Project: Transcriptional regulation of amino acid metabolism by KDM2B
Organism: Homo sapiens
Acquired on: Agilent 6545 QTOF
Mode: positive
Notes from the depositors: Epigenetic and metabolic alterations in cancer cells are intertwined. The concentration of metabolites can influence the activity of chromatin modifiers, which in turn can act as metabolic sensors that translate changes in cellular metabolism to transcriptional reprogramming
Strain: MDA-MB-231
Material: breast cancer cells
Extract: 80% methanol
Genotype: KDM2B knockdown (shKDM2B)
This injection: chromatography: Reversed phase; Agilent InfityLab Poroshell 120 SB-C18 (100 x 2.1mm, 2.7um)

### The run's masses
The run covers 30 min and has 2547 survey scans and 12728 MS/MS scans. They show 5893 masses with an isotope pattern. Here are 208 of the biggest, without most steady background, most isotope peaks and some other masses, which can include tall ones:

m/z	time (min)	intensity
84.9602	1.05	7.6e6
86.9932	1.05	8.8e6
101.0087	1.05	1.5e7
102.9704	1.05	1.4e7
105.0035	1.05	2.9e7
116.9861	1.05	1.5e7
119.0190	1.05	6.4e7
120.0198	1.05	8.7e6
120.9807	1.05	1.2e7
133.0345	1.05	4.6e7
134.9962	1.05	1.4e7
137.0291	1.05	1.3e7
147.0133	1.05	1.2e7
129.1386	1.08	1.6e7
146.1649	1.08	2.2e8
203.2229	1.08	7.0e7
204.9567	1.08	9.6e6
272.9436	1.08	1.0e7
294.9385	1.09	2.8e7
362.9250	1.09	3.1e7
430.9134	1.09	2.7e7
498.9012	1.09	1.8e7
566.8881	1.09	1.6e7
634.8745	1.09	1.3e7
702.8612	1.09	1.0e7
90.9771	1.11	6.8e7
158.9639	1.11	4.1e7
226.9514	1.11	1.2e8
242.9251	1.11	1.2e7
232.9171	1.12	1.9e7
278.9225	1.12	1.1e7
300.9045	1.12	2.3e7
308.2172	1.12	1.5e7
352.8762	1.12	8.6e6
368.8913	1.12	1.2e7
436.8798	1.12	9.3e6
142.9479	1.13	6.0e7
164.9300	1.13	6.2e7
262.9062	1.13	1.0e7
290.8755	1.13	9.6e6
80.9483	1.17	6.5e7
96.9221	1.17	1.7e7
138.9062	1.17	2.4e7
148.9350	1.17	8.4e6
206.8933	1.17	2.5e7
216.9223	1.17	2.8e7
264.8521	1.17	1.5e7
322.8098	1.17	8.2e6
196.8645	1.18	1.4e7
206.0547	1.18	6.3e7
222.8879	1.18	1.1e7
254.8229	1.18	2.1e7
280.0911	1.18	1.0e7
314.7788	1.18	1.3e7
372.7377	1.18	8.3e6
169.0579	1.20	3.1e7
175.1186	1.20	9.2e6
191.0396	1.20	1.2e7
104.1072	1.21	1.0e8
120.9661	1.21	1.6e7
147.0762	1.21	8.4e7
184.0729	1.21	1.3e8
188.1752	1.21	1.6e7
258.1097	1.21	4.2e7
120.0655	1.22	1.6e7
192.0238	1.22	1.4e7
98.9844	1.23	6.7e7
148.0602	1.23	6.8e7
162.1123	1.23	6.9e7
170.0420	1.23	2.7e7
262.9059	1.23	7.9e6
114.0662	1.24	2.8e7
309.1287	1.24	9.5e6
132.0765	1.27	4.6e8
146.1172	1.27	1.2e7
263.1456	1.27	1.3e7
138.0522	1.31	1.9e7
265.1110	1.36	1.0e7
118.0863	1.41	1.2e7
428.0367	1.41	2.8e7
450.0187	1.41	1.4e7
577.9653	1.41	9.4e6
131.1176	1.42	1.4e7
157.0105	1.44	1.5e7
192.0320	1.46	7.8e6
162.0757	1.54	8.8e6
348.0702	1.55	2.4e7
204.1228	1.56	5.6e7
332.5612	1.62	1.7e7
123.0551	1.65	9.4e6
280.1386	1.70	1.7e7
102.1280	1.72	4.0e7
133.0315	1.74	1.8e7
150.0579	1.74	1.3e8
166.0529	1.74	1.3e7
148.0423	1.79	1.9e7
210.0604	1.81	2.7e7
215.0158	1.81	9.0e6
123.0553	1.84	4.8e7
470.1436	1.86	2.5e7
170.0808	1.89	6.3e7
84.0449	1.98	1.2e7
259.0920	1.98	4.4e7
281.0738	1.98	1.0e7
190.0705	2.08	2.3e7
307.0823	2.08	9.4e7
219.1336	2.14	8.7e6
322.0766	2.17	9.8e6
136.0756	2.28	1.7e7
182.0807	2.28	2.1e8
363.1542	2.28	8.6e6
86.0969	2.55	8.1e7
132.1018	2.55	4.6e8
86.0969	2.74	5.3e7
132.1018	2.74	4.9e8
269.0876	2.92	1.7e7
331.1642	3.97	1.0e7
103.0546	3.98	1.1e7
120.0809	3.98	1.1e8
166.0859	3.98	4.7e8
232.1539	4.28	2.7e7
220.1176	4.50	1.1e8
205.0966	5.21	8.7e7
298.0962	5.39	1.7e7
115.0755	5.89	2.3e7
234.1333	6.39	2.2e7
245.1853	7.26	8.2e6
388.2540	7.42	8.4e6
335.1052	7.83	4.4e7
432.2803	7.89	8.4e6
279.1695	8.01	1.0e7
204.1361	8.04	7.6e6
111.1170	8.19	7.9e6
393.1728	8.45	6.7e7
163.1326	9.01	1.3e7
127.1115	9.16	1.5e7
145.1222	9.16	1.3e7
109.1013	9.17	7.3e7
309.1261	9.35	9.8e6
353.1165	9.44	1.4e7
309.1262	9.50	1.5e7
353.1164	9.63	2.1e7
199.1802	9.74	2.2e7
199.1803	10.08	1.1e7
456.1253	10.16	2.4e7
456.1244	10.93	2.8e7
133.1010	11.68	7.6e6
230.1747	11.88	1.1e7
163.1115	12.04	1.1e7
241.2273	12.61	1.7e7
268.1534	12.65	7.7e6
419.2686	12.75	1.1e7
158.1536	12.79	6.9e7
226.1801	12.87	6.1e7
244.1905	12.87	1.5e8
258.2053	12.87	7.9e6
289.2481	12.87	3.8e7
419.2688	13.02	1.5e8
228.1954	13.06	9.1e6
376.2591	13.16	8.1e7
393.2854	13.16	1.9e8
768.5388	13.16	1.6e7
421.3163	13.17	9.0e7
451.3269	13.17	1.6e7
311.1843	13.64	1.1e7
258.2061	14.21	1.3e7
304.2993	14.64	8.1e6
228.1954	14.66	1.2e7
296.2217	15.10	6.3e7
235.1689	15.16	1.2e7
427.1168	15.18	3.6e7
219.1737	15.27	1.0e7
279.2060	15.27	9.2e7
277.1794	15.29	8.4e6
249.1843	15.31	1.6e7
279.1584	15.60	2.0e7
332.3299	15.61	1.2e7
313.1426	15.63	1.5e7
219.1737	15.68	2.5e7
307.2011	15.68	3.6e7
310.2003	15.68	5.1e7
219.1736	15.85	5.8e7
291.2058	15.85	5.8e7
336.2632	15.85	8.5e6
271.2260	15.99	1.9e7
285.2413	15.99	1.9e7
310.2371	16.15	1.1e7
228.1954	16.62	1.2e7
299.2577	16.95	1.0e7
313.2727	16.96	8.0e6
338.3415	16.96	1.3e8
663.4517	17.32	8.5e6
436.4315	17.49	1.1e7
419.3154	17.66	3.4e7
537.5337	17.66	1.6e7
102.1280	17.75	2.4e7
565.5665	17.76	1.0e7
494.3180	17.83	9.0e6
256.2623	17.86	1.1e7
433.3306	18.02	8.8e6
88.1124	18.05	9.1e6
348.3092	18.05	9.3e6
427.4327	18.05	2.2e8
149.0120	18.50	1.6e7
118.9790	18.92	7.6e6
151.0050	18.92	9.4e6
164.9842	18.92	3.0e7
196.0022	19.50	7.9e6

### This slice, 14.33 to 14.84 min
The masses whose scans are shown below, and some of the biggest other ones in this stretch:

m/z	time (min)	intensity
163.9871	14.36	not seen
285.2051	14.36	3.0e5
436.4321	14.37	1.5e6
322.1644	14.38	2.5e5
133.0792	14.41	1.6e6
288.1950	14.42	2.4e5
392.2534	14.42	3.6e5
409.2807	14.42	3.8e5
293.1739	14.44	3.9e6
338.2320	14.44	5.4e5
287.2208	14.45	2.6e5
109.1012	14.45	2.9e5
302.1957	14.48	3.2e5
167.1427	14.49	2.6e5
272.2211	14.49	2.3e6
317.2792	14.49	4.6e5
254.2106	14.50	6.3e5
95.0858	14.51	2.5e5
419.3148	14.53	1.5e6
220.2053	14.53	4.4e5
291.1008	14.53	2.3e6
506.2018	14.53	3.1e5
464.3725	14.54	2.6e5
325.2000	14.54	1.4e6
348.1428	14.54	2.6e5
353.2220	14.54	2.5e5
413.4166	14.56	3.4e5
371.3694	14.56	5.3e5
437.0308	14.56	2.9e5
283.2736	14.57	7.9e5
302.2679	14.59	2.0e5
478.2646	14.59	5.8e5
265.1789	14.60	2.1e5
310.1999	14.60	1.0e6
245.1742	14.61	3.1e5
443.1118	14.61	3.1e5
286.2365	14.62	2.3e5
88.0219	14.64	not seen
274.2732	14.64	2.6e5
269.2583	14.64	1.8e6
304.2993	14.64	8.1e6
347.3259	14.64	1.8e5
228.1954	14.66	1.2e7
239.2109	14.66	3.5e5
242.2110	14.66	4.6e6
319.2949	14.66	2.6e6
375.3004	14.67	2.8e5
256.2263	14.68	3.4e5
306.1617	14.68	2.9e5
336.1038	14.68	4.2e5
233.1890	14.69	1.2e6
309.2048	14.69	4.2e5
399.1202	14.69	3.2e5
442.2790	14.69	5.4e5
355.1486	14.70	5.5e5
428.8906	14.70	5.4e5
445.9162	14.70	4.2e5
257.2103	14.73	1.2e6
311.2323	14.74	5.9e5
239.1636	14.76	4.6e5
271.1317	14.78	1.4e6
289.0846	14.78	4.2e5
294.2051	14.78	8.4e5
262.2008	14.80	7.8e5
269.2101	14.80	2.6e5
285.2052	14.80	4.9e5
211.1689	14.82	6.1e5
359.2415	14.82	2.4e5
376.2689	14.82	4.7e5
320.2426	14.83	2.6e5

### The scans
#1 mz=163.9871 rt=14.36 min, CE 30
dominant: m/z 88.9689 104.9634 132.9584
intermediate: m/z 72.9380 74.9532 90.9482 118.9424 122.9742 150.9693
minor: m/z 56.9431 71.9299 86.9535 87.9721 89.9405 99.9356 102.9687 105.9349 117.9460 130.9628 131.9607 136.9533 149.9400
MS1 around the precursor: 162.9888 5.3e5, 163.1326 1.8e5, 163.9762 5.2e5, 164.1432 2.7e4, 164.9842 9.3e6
Reads as inorganic or metal-containing ion.

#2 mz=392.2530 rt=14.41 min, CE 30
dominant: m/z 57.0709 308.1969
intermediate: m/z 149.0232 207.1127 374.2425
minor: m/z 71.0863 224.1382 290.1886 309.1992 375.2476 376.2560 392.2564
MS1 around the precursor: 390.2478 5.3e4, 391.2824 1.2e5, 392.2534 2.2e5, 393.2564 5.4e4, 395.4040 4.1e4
Likely formula C21H33N3O4 ([M+H]+, ion C21H34N3O4+).
Ranked candidates for C21H33N3O4 [M+H]+: CC(C)(C)C(=O)Nc1cc(NC(=O)C(C)(C)C)c(O)c(NC(=O)C(C)(C)C)c1 (in silico) (0.19); other (0.81)
Fragment ions: 57.0709 C4H9+; 149.0232 C8H5O3+; 207.1127 C11H15N2O2+; 308.1969 C16H26N3O3+; 392.2564 C21H34N3O4+ (precursor)

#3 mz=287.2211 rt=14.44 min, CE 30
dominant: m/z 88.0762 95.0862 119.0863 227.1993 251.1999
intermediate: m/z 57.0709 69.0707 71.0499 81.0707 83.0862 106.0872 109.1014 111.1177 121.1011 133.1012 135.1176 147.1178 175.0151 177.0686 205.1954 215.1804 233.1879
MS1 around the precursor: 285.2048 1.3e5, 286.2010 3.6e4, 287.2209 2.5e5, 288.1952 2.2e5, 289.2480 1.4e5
Likely formula C16H30O4 ([M+H]+, ion C16H31O4+).
Fragment ions: 57.0709 C4H9+; 69.0707 C5H9+; 71.0499 C4H7O+; 81.0707 C6H9+; 83.0862 C6H11+; 95.0862 C7H11+; 109.1014 C8H13+; 111.1177 C8H15+; 119.0863 C9H11+; 121.1011 C9H13+; 133.1012 C10H13+; 135.1176 C10H15+; 147.1178 C11H15+; 205.1954 C15H25+; 215.1804 C16H23+

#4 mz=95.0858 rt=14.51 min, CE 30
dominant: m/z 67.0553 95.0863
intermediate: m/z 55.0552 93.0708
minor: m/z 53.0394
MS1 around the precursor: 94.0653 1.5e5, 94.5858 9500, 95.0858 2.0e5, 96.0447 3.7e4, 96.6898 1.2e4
The ion is C7H11+.
Fragment ions: 53.0394 C4H5+; 55.0552 C4H7+; 67.0553 C5H7+; 95.0863 C7H11+ (precursor)

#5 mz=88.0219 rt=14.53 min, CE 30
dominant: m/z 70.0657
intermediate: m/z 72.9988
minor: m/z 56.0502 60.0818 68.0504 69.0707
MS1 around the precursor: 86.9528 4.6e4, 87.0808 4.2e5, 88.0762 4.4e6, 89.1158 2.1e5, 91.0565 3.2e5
Small ions: 56.0502 C3H6N+.

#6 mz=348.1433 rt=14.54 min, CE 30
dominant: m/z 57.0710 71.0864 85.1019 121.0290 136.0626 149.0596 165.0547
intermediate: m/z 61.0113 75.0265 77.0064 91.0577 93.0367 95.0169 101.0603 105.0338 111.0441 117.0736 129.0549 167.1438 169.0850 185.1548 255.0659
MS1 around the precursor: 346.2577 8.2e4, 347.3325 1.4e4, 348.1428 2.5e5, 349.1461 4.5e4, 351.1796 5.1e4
Likely formula C18H18O6 ([M+NH4]+, ion C18H22NO6+).
Fragment ions: 57.0710 C4H9+; 71.0864 C5H11+; 85.1019 C6H13+; 101.0603 C5H9O2+; 105.0338 C7H5O+; 111.0441 C6H7O2+; 121.0290 C7H5O2+; 129.0549 C6H9O3+; 149.0596 C9H9O2+; 165.0547 C9H9O3+; 255.0659 C15H11O4+

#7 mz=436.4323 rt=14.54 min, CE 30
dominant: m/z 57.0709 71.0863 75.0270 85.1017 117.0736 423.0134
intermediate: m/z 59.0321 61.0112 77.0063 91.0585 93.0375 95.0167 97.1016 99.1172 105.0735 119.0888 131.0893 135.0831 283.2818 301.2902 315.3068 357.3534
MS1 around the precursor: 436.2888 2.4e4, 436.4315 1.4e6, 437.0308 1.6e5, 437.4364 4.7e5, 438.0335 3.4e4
Small ions: 99.1172 C7H15+, 97.1016 C7H13+, 85.1017 C6H13+, 71.0863 C5H11+.

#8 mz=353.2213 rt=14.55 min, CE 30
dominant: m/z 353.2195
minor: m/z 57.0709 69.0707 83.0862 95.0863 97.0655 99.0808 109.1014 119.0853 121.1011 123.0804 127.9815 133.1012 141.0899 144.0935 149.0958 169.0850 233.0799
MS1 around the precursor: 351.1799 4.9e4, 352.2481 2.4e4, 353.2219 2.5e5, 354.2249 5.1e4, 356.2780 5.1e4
Small ions: 133.1012 C10H13+, 123.0804 C8H11O+, 121.1011 C9H13+, 109.1014 C8H13+, 99.0808 C6H11O+, 97.0655 C6H9O+, 95.0863 C7H11+, 83.0862 C6H11+.

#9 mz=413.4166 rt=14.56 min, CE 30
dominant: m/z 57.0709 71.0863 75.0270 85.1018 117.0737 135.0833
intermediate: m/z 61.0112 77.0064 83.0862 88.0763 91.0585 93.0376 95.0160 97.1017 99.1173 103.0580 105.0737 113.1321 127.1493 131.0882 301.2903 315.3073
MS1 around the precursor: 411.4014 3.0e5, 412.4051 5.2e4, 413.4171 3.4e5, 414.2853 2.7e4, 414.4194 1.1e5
Small ions: 99.1173 C7H15+, 97.1017 C7H13+, 88.0763 C4H10NO+, 85.1018 C6H13+, 83.0862 C6H11+, 71.0863 C5H11+.

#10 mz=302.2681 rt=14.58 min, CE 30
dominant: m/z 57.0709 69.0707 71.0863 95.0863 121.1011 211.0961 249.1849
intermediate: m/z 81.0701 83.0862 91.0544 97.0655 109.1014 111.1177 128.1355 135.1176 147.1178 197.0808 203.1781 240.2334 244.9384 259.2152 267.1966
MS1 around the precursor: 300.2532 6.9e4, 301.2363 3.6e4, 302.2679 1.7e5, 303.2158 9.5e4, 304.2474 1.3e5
Ion formula probably C17H36NO3+.
Fragment ions: 57.0709 C4H9+; 69.0707 C5H9+; 71.0863 C5H11+; 81.0701 C6H9+; 83.0862 C6H11+; 91.0544 C7H7+; 95.0863 C7H11+; 97.0655 C6H9O+; 109.1014 C8H13+; 111.1177 C8H15+; 121.1011 C9H13+; 135.1176 C10H15+; 147.1178 C11H15+; 240.2334 C15H30NO+

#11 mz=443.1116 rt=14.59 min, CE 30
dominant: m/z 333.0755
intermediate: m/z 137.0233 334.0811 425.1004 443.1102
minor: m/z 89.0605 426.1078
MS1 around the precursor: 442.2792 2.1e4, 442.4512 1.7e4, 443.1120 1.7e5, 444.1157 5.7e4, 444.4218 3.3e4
Formula candidates: C18H23N2O9S+, score 0.13.

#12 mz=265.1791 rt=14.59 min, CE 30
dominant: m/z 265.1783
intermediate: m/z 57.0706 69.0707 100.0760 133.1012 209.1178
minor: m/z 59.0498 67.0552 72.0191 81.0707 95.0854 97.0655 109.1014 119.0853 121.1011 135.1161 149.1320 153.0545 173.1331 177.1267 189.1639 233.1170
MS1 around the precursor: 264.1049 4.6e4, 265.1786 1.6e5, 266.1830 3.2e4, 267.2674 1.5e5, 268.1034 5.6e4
Neutral losses: C4H8 to 209.1178. Small ions: 173.1331 C13H17+, 133.1012 C10H13+, 121.1011 C9H13+, 109.1014 C8H13+, 100.0760 C5H10NO+, 97.0655 C6H9O+, 95.0854 C7H11+, 59.0498 C3H7O+.

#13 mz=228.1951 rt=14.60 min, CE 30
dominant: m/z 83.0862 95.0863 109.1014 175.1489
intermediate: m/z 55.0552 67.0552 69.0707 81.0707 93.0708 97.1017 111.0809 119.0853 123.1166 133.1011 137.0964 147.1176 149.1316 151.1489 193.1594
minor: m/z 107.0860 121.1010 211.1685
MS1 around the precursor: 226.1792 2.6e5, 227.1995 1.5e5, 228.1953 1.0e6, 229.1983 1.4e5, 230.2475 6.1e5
The ion is C13H26NO2+. Likely class: Fatty Acyls.
Fragment ions: 55.0552 C4H7+; 67.0552 C5H7+; 69.0707 C5H9+; 81.0707 C6H9+; 83.0862 C6H11+; 93.0708 C7H9+; 95.0863 C7H11+; 97.1017 C7H13+; 107.0860 C8H11+; 109.1014 C8H13+; 111.0809 C7H11O+; 119.0853 C9H11+; 121.1010 C9H13+; 123.1166 C9H15+; 133.1011 C10H13+; 147.1176 C11H15+; 151.1489 C11H19+; 175.1489 C13H19+; 193.1594 C13H21O+

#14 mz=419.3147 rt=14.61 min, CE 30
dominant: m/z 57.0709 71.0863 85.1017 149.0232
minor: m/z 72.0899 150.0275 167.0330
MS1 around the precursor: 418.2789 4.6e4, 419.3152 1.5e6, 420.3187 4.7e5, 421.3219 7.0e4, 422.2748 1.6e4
Small ions: 85.1017 C6H13+, 71.0863 C5H11+.

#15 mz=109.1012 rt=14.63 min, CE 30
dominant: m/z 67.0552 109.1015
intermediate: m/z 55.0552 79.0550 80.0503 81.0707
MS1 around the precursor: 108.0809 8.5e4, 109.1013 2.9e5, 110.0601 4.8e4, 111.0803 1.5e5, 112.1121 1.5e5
The ion is C8H13+.
Fragment ions: 55.0552 C4H7+; 67.0552 C5H7+; 79.0550 C6H7+; 81.0707 C6H9+; 109.1015 C8H13+ (precursor)

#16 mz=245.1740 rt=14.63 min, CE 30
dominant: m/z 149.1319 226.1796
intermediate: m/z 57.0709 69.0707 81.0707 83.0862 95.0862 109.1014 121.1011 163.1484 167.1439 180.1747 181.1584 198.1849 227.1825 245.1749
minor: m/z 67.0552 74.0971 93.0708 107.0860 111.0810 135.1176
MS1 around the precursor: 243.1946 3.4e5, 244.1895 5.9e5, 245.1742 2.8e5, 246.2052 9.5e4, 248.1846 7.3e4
Likely formula C13H24O4 ([M+H]+, ion C13H25O4+).

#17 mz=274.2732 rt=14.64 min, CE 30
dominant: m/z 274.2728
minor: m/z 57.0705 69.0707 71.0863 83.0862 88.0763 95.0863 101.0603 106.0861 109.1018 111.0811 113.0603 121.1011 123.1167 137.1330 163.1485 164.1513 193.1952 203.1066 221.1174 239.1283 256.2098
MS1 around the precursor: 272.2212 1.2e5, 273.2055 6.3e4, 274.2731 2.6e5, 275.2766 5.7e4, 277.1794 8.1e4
Small ions: 106.0861 C4H12NO2+, 88.0763 C4H10NO+, 71.0863 C5H11+, 57.0705 C4H9+.

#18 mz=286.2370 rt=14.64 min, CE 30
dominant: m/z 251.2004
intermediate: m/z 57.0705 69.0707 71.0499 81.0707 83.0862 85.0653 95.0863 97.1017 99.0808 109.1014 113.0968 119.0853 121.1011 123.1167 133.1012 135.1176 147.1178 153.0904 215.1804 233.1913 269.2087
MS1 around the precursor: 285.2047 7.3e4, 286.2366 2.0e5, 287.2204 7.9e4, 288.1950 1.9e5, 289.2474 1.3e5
Likely formula C16H28O3 ([M+NH4]+, ion C16H32NO3+).
Fragment ions: 57.0705 C4H9+; 69.0707 C5H9+; 71.0499 C4H7O+; 81.0707 C6H9+; 83.0862 C6H11+; 85.0653 C5H9O+; 95.0863 C7H11+; 97.1017 C7H13+; 99.0808 C6H11O+; 109.1014 C8H13+; 113.0968 C7H13O+; 119.0853 C9H11+; 121.1011 C9H13+; 123.1167 C9H15+; 133.1012 C10H13+; 135.1176 C10H15+; 147.1178 C11H15+; 215.1804 C16H23+; 233.1913 C16H25O+

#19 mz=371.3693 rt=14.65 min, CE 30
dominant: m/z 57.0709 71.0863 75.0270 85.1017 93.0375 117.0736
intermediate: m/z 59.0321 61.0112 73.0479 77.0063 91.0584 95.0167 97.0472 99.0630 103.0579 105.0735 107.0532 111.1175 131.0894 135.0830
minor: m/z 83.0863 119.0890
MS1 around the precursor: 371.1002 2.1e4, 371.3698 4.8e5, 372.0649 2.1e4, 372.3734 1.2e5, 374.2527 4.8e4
Small ions: 111.1175 C8H15+, 85.1017 C6H13+, 83.0863 C6H11+, 71.0863 C5H11+.

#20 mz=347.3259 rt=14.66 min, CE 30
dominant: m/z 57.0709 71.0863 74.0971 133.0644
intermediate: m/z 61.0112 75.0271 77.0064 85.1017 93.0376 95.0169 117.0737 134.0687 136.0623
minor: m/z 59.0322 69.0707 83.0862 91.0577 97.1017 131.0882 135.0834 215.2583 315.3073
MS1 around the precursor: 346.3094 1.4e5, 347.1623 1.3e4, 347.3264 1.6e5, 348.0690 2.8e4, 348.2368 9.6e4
Ion formula probably C19H43N2O3+. A better scan would help confirm this.
Fragment ions: 57.0709 C4H9+; 69.0707 C5H9+; 71.0863 C5H11+; 74.0971 C4H12N+; 83.0862 C6H11+; 85.1017 C6H13+; 97.1017 C7H13+

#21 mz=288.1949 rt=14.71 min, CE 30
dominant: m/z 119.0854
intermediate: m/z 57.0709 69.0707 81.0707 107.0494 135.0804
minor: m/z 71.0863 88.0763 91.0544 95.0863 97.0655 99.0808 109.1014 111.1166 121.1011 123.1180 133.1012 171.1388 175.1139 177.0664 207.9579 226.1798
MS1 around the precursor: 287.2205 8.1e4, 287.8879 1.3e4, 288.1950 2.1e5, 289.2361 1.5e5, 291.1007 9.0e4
Likely formula C18H22O2 ([M+NH4]+, ion C18H26NO2+).
Ranked candidates for C18H22O2 [M+NH4]+: Dicumyl peroxide, CC(C)(OOC(C)(C)c1ccccc1)c1ccccc1 (0.16); other (0.84)
Fragment ions: 57.0709 C4H9+; 69.0707 C5H9+; 71.0863 C5H11+; 81.0707 C6H9+; 91.0544 C7H7+; 95.0863 C7H11+; 97.0655 C6H9O+; 99.0808 C6H11O+; 107.0494 C7H7O+; 109.1014 C8H13+; 111.1166 C8H15+; 119.0854 C9H11+; 121.1011 C9H13+; 123.1180 C9H15+; 133.1012 C10H13+; 135.0804 C9H11O+; 171.1388 C10H19O2+

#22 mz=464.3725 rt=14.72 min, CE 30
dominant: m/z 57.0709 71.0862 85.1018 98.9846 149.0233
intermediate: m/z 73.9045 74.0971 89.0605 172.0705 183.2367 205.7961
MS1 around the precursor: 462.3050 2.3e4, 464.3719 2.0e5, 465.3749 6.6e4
The ion is C28H50NO4+.
Fragment ions: 57.0709 C4H9+; 71.0862 C5H11+; 85.1018 C6H13+; 149.0233 C8H5O3+

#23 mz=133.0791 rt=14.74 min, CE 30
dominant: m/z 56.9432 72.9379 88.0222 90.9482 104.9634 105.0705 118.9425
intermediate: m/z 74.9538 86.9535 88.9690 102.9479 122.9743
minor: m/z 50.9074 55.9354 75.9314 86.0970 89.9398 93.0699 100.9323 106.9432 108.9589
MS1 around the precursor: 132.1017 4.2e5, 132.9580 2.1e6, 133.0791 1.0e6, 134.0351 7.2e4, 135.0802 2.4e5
Ion formula probably C5H13N2S+. Some main peaks are unassigned, so the spectrum may be mixed. The spectrum may be mixed.

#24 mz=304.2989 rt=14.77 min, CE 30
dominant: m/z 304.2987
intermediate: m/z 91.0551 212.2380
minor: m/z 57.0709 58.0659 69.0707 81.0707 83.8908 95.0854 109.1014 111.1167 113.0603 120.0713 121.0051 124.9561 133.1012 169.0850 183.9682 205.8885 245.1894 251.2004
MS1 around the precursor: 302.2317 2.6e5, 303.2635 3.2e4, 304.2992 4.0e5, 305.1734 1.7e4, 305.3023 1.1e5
Small ions: 133.1012 C10H13+, 111.1167 C8H15+, 109.1014 C8H13+, 95.0854 C7H11+.

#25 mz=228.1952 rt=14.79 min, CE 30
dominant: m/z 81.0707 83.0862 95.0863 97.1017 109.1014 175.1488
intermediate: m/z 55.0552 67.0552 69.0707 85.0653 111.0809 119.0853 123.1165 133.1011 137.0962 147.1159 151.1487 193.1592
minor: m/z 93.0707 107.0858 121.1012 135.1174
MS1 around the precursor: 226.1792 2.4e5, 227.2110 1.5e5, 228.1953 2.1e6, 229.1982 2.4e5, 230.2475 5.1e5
The ion is C13H26NO2+.
Fragment ions: 55.0552 C4H7+; 67.0552 C5H7+; 69.0707 C5H9+; 81.0707 C6H9+; 83.0862 C6H11+; 85.0653 C5H9O+; 93.0707 C7H9+; 95.0863 C7H11+; 97.1017 C7H13+; 107.0858 C8H11+; 109.1014 C8H13+; 111.0809 C7H11O+; 119.0853 C9H11+; 121.1012 C9H13+; 123.1165 C9H15+; 133.1011 C10H13+; 135.1174 C10H15+; 151.1487 C11H19+; 175.1488 C13H19+; 193.1592 C13H21O+

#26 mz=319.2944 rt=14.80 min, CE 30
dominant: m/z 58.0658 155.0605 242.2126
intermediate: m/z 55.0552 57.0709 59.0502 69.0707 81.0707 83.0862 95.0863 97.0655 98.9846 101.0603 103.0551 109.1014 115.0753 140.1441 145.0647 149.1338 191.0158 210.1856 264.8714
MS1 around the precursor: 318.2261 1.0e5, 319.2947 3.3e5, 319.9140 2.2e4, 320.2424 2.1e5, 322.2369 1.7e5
Small ions: 115.0753 C6H11O2+, 109.1014 C8H13+, 103.0551 C8H7+, 101.0603 C5H9O2+, 97.0655 C6H9O+, 95.0863 C7H11+, 83.0862 C6H11+, 58.0658 C3H8N+.

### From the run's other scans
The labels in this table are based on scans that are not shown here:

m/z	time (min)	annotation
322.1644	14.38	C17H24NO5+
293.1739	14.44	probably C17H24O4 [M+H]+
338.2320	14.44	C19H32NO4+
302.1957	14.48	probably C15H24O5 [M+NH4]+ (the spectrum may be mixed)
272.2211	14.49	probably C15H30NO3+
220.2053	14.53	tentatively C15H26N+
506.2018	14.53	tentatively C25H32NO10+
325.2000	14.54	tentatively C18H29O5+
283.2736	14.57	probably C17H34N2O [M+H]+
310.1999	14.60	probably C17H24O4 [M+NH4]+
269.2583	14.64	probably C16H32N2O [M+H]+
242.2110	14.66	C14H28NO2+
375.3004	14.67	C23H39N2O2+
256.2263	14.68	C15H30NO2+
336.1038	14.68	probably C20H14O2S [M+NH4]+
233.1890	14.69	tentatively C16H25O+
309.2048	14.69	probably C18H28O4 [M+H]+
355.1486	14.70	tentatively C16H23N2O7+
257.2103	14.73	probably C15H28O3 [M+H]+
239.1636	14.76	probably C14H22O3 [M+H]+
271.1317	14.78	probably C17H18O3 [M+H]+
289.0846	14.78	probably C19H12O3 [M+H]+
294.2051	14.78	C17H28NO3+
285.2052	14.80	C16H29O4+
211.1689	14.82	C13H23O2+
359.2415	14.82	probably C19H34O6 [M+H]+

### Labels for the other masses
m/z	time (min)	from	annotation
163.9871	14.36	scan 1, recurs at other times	probably an inorganic or metal-containing ion (not in the survey scan, so doubtful) (perhaps background, or a peak's tail)
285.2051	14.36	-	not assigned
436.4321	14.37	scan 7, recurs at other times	not assigned (perhaps background, or a peak's tail)
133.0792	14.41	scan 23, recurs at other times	tentatively C5H13N2S+ (the spectrum may be mixed) (perhaps background, or a peak's tail)
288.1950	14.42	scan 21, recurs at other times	probably C18H22O2 [M+NH4]+ (perhaps background, or a peak's tail)
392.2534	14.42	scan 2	probably C21H33N3O4 [M+H]+
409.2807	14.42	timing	probably [M+NH4]+ of the molecule that gives 392.2534 (C21H33N3O4)
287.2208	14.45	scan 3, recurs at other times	probably C16H30O4 [M+H]+ (perhaps background, or a peak's tail)
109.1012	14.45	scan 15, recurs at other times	C8H13+ (perhaps background, or a peak's tail)
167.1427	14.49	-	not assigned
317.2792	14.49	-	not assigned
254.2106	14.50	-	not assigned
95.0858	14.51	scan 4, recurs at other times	C7H11+ (perhaps background, or a peak's tail)
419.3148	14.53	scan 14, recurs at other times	not assigned (perhaps background, or a peak's tail)
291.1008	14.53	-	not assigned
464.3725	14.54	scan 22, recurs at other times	C28H50NO4+ (perhaps background, or a peak's tail)
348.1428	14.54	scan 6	probably C18H18O6 [M+NH4]+
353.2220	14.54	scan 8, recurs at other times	not assigned (perhaps background, or a peak's tail)
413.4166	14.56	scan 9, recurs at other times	not assigned (perhaps background, or a peak's tail)
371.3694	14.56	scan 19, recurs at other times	not assigned (perhaps background, or a peak's tail)
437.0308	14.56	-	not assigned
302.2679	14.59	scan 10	tentatively C17H36NO3+
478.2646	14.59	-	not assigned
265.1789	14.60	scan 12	not assigned
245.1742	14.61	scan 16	probably C13H24O4 [M+H]+
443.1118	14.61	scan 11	not assigned
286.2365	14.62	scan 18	probably C16H28O3 [M+NH4]+
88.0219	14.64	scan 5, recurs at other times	not assigned (perhaps background, or a peak's tail)
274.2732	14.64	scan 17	not assigned
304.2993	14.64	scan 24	not assigned
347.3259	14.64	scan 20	tentatively C19H43N2O3+
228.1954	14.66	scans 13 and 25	C13H26NO2+
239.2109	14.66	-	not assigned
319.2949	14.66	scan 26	not assigned
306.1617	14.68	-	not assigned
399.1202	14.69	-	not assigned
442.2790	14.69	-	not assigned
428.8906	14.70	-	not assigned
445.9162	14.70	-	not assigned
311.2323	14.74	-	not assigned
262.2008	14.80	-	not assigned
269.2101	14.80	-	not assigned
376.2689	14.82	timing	probably [M+NH4]+ of the molecule that gives 359.2415 (C19H34O6)
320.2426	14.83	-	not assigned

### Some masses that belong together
- At 14.42 min, 2 masses probably come from one molecule, C21H33N3O4: 392.2534 [M+H]+ and 409.2807 [M+NH4]+.
- At 14.82 min, 2 masses probably come from one molecule, C19H34O6: 359.2415 [M+H]+ and 376.2689 [M+NH4]+.